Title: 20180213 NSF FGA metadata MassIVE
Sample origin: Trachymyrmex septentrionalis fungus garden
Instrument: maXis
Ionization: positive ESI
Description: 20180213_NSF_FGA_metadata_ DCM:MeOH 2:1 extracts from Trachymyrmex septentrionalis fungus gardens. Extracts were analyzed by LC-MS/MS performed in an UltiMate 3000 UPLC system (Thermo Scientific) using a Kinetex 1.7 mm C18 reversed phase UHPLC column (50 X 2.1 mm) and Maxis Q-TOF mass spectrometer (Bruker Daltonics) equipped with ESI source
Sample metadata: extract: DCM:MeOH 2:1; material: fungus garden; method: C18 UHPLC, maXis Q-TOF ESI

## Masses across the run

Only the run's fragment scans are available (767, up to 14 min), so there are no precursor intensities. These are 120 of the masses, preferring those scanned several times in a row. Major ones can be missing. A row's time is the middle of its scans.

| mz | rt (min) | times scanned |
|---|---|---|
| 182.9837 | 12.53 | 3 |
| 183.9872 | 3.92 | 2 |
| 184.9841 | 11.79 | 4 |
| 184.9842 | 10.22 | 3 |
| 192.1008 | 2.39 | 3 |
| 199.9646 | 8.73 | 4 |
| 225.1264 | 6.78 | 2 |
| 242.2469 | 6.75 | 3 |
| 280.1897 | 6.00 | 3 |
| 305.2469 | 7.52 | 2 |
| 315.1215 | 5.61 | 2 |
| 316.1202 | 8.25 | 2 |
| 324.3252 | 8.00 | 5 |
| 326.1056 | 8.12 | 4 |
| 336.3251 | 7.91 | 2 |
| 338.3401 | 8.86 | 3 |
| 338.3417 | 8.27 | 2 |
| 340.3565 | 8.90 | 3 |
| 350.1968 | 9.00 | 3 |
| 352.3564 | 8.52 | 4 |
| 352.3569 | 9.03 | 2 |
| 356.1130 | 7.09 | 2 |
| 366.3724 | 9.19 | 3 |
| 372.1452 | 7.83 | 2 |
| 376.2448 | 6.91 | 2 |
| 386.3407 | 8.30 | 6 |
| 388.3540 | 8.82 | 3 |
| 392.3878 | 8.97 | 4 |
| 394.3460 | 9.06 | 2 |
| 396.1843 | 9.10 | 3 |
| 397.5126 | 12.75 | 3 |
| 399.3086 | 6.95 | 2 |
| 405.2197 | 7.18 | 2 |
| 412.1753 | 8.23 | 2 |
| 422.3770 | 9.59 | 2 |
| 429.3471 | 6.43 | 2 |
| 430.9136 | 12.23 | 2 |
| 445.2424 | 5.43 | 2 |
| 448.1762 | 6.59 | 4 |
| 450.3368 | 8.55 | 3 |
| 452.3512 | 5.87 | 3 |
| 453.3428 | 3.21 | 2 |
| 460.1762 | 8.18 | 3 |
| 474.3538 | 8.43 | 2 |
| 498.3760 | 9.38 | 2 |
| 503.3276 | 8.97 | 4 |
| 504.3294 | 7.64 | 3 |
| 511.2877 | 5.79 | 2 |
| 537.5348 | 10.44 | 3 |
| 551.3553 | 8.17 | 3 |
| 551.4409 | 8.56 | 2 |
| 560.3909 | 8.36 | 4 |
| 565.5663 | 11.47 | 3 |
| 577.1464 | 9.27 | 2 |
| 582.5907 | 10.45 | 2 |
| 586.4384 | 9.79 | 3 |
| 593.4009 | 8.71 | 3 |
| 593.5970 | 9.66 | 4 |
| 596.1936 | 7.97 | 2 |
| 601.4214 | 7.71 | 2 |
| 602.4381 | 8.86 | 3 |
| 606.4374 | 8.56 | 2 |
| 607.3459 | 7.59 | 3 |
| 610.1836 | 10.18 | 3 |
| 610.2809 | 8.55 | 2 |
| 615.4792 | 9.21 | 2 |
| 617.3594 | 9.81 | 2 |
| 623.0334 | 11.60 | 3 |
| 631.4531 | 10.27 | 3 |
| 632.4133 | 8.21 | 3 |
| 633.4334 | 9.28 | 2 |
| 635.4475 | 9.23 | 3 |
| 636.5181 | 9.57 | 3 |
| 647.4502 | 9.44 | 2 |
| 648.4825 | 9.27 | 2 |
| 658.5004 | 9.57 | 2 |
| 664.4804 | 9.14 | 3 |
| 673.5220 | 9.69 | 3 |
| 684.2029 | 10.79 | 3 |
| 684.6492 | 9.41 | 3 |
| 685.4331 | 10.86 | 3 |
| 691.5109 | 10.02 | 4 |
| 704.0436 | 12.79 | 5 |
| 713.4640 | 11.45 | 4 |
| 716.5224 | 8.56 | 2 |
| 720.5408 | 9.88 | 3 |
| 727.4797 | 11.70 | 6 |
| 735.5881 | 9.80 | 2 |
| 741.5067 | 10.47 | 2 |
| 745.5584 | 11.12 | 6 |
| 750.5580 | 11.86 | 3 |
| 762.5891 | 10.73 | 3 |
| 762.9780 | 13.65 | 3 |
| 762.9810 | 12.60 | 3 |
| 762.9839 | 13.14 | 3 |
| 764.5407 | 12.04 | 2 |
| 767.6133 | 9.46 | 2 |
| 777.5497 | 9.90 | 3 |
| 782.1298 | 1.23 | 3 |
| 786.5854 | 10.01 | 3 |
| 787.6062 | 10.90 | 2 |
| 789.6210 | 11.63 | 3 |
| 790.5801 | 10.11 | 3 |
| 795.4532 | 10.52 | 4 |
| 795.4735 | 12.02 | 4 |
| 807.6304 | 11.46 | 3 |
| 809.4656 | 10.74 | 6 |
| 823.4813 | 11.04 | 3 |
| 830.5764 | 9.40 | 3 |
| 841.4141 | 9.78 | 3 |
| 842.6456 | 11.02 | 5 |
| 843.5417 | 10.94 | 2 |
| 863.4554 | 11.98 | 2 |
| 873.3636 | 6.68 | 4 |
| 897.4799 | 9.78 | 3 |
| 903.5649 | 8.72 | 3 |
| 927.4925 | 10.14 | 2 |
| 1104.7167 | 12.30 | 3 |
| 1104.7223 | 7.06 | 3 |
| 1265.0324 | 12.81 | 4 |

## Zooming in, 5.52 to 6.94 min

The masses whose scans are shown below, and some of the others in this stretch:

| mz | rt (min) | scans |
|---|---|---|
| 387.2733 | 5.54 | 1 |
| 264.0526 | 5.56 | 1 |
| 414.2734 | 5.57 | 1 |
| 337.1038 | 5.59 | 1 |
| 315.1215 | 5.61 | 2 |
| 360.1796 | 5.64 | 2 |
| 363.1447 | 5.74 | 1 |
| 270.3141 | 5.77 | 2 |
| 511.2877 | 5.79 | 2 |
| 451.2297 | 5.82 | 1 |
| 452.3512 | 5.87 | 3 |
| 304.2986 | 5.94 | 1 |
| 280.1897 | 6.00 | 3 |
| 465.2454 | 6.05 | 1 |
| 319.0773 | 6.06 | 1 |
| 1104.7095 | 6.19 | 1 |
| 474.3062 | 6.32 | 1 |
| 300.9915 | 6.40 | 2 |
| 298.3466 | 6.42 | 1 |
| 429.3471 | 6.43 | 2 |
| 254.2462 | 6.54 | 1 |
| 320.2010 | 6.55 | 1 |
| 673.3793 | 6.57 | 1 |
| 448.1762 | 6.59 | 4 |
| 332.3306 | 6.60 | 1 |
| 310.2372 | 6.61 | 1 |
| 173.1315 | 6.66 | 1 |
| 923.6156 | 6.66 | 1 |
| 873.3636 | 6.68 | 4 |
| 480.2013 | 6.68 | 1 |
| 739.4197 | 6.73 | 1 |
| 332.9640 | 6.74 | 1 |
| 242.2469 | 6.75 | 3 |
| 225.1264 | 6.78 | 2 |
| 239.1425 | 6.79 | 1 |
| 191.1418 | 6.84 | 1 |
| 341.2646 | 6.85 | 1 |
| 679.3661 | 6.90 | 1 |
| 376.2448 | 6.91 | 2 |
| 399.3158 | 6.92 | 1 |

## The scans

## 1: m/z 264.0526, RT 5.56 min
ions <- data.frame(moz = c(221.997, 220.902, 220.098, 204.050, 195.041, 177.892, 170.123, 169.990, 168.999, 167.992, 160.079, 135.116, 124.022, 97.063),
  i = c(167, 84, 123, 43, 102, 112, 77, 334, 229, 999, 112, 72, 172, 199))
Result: Tentative composition C13H14NOS2+. A better scan would help confirm this.

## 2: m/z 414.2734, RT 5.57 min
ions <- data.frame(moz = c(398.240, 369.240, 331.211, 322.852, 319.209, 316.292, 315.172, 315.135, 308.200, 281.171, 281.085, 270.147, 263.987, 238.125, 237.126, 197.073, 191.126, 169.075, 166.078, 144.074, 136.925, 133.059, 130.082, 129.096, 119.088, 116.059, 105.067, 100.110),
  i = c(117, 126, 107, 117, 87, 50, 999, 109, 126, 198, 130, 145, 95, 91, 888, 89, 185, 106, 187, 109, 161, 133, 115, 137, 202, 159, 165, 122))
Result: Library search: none. Candidate ion formulas, none certain: C24H36N3O3+, score 0.15.

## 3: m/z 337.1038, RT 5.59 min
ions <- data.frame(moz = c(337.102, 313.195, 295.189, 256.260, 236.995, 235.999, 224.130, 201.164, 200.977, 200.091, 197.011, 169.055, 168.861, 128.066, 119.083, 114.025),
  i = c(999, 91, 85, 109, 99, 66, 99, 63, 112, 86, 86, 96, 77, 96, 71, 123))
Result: Ion formula C18H18NaO5+; adduct and structure open. Another ion of the same compound would help confirm this.

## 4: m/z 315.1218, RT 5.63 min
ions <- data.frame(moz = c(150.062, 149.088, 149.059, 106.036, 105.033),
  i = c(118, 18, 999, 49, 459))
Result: [M+H]+ of C18H18O5, probably Diethylene glycol dibenzoate, O=C(OCCOCCOC(=O)c1ccccc1)c1ccccc1.
Peak formulas, by exact mass:
149.059 C9H9O2+
105.033 C7H5O+ benzoyl
Ranked candidates for C18H18O5 [M+H]+:
Diethylene glycol dibenzoate, O=C(OCCOCCOC(=O)c1ccccc1)c1ccccc1, p=84%
not listed, p=16%

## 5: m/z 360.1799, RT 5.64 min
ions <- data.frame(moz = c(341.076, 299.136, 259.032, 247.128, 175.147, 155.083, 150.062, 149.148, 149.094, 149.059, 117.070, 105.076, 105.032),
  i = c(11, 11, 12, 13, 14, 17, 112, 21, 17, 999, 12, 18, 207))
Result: Tentative composition C20H26NO5+.
Peak formulas, by exact mass:
149.059 C9H9O2+
105.032 C7H5O+

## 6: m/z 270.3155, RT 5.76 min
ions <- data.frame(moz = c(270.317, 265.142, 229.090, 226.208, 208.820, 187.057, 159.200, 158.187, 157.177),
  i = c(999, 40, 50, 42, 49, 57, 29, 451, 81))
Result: Tentative composition C18H40N+.

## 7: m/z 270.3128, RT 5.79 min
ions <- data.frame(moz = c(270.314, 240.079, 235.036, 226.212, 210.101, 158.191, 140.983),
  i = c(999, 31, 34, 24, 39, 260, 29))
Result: Tentative composition C18H40N+. A better scan would help confirm this.

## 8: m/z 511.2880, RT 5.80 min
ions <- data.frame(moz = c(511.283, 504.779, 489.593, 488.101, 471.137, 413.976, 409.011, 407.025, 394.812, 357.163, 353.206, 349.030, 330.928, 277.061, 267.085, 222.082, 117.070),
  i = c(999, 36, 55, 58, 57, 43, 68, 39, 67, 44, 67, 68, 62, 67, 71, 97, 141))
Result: Tentative composition C25H44NaO9+. Another ion of the same compound would help confirm this.

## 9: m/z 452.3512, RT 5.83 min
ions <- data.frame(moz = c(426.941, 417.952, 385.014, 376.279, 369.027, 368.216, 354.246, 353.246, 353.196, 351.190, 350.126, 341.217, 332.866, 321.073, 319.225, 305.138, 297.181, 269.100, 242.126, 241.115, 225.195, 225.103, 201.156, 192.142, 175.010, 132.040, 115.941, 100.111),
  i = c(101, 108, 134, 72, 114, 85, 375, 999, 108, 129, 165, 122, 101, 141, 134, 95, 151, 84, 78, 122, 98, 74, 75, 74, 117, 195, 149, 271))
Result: Tentative composition C30H46NO2+. A better scan would help confirm this.

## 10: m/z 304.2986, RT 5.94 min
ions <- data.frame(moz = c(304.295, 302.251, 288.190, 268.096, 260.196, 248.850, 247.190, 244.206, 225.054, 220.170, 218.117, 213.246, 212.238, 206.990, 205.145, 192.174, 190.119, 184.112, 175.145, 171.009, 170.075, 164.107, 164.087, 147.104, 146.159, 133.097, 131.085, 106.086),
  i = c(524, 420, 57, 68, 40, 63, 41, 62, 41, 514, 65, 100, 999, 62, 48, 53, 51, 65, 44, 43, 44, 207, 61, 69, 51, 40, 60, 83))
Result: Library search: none. No confident formula.

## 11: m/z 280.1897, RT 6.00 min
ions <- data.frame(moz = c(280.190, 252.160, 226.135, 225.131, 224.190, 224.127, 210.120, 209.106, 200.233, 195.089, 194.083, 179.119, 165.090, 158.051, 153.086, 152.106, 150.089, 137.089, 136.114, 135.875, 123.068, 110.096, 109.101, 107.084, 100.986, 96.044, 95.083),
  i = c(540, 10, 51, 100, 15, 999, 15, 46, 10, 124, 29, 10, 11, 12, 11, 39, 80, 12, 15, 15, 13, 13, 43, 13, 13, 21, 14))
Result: Ion C16H26NO3+, likely [M+H]+ of C16H25NO3; structure open.
Peak formulas, by exact mass:
280.190 precursor
224.127 C12H18NO3+ (loss of C4H8)
109.101 C8H13+

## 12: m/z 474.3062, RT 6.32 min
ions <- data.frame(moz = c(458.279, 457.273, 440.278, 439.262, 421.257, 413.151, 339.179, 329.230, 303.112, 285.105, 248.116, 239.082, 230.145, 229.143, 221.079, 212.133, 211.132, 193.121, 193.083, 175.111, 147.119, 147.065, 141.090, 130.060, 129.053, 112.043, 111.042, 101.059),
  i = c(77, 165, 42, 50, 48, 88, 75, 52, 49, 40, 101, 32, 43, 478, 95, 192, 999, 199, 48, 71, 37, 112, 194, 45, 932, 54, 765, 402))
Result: Ion C24H44NO8+, likely [M+NH4]+ of C24H40O8; structure open.
Peak formulas, by exact mass:
421.257 C24H37O6+ (loss of 2 H2O + NH3)
329.230 C18H33O5+
229.143 C12H21O4+
221.079 C12H13O4+
211.132 C12H19O3+
193.121 C12H17O2+
175.111 C12H15O+
147.065 C6H11O4+
141.090 C8H13O2+
129.053 C6H9O3+
101.059 C5H9O2+
Ranked candidates for C24H40O8 [M+NH4]+:
O=C1CCCCC(=O)OCCCCCCOC(=O)CCCCC(=O)OCCCCCCO1 (in silico), p=21%
not listed, p=79%

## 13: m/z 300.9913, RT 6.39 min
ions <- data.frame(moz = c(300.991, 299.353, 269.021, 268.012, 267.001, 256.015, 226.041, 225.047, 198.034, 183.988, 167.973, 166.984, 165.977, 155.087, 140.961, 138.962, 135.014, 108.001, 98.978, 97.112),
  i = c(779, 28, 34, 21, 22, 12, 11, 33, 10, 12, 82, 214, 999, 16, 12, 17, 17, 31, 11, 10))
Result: Ion C14H9N2S3+, likely [M+H]+ of C14H8N2S3; structure open. A better scan would help confirm this.
Peak formulas, by exact mass:
300.991 precursor
165.977 C7H4NS2+

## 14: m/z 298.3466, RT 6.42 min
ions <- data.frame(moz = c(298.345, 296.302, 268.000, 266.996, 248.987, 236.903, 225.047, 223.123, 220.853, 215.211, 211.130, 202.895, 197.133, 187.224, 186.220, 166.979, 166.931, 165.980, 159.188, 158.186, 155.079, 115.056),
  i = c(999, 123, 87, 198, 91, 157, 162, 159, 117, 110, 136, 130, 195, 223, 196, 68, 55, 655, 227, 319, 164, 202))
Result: Tentative composition C20H44N+. Much of the strong signal is not assigned to this ion.

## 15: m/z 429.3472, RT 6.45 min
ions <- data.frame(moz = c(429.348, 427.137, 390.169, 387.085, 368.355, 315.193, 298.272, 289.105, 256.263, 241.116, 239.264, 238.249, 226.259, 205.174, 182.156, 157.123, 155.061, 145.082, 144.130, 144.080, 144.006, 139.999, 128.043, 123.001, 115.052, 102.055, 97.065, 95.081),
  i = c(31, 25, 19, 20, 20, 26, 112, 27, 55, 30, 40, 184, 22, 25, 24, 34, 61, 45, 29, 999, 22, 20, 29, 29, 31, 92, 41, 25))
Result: Ion formula C27H45N2O2+; adduct and structure open.
Peak formulas, by exact mass:
429.348 precursor
298.272 C18H36NO2+
256.263 C16H34NO+
155.061 C10H7N2+
144.080 C10H10N+
102.055 C4H8NO2+
97.065 C6H9O+

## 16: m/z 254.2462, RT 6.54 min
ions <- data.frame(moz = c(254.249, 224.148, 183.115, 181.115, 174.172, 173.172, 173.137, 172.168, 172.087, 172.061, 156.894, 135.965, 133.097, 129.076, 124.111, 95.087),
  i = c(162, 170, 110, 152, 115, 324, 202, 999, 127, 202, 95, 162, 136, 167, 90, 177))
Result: Ion formula C16H32NO+; adduct and structure open. A better scan would help confirm this. Much of the strong signal is not assigned to this ion.

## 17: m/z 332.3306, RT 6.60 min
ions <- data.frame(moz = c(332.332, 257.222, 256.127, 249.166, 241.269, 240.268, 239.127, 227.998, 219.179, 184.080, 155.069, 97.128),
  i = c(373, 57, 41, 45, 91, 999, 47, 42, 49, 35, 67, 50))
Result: Tentatively Benzyl-dimethyl-tetradecylammonium, CCCCCCCCCCCCCC[N+](C)(C)Cc1ccccc1 or a related isomer (C23H42N, [M]+).
Peak formulas, by exact mass:
332.332 precursor
240.268 C16H34N+ (loss of C7H8)

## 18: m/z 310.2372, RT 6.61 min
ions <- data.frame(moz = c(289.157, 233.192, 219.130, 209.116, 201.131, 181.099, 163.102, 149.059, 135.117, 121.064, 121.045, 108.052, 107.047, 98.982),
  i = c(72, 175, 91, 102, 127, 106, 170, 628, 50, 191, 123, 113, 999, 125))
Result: Tentative composition C18H32NO3+. Much of the strong signal is not assigned to this ion.

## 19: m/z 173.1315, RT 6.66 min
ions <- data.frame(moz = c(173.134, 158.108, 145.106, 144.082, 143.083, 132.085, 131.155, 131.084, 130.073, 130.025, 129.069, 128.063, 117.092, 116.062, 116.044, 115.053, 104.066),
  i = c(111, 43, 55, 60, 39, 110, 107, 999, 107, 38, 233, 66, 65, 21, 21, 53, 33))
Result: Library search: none. No confident formula. Precursor loses C3H6 to 131.084.

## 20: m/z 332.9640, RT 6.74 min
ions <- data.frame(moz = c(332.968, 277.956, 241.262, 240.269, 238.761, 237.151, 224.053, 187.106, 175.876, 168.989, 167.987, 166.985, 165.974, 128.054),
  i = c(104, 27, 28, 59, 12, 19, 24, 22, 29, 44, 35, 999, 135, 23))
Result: Likely inorganic or metal-containing ion. A better scan would help confirm this.

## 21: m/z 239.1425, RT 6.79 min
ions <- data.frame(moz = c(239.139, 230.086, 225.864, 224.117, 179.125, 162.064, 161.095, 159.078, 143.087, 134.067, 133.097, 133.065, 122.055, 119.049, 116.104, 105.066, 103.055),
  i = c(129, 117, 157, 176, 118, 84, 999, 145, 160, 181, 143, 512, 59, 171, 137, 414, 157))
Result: Ion C17H19O+, likely [M+H]+ of C17H18O; structure open.
Peak formulas, by exact mass:
161.095 C11H13O+ (loss of C6H6)
133.065 C9H9O+
119.049 C8H7O+
103.055 C8H7+

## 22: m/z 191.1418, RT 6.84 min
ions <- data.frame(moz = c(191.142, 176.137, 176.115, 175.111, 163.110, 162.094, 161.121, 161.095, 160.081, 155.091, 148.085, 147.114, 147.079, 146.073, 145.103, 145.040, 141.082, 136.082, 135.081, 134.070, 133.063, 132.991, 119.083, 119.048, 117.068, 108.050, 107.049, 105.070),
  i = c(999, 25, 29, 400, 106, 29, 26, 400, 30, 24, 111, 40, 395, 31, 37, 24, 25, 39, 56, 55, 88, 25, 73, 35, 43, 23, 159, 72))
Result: Tentative composition C13H19O+.
Peak formulas, by exact mass:
191.142 precursor
175.111 C12H15O+ (loss of CH4)
163.110 C11H15O+ (loss of C2H4)
161.095 C11H13O+ (loss of C2H6)
147.079 C10H11O+ (loss of C3H8)
135.081 C9H11O+ (loss of C4H8)
119.048 C8H7O+ (loss of C5H12)
107.049 C7H7O+ (loss of C6H12)
105.070 C8H9+ (loss of C5H10O)

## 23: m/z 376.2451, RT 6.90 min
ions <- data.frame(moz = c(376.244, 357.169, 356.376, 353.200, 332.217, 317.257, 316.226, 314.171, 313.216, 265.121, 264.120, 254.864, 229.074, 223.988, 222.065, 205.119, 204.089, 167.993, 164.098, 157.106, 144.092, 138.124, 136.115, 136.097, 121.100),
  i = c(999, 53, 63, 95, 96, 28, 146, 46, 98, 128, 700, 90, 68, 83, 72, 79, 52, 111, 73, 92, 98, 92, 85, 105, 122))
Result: Tentative composition C22H34NO4+. A better scan would help confirm this.
Peak formulas, by exact mass:
376.244 precursor
316.226 C20H30NO2+ (loss of C2H4O2)
313.216 C21H29O2+ (loss of CH5NO2)
264.120 C14H18NO4+
136.097 C5H14NO3+
121.100 C9H13+

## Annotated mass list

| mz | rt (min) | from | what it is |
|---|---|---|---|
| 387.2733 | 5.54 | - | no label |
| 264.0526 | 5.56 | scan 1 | tentatively C13H14NOS2+ |
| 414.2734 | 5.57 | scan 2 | no label |
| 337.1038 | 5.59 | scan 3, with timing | probably [M+Na]+ of the molecule that gives 315.1215 (likely Diethylene glycol dibenzoate), usually a lab contaminant |
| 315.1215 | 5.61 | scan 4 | likely Diethylene glycol dibenzoate, C18H18O5 [M+H]+, usually a lab contaminant |
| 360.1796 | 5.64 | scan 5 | tentatively C20H26NO5+ |
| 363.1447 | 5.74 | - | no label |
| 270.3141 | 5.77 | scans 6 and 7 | tentatively C18H40N+ |
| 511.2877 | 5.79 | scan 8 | tentatively C25H44NaO9+ |
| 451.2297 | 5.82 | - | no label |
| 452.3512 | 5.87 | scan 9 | tentatively C30H46NO2+ |
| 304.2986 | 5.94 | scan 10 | no label |
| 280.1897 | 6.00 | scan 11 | probably C16H25NO3 [M+H]+ |
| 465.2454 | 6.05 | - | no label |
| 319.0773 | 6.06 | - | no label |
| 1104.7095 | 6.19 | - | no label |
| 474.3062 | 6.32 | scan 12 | probably C24H40O8 [M+NH4]+ |
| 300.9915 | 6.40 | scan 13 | probably C14H8N2S3 [M+H]+ |
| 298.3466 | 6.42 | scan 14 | tentatively C20H44N+ (the spectrum may be mixed) |
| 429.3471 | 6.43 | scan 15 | C27H45N2O2+ |
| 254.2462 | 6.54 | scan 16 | probably C16H32NO+ (the spectrum may be mixed) |
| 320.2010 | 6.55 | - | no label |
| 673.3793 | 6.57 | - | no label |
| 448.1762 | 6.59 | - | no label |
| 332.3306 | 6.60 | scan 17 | tentatively Benzyl-dimethyl-tetradecylammonium or an isomer, C23H42N [M]+, usually a lab contaminant |
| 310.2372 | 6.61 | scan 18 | tentatively C18H32NO3+ (the spectrum may be mixed) |
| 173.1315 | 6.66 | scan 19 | no label |
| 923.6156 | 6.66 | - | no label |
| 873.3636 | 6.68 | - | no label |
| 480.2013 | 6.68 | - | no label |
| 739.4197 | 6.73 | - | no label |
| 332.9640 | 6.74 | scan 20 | probably an inorganic or metal-containing ion |
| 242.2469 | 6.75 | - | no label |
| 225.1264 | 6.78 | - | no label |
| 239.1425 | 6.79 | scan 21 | probably C17H18O [M+H]+ |
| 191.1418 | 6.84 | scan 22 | tentatively C13H19O+ |
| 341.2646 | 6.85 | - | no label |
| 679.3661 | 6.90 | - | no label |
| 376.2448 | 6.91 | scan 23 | tentatively C22H34NO4+ |
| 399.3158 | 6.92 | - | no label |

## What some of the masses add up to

- At 5.61 min, 2 masses probably come from one molecule, likely Diethylene glycol dibenzoate (C18H18O5), usually a lab contaminant: 315.1215 [M+H]+ and 337.1038 [M+Na]+.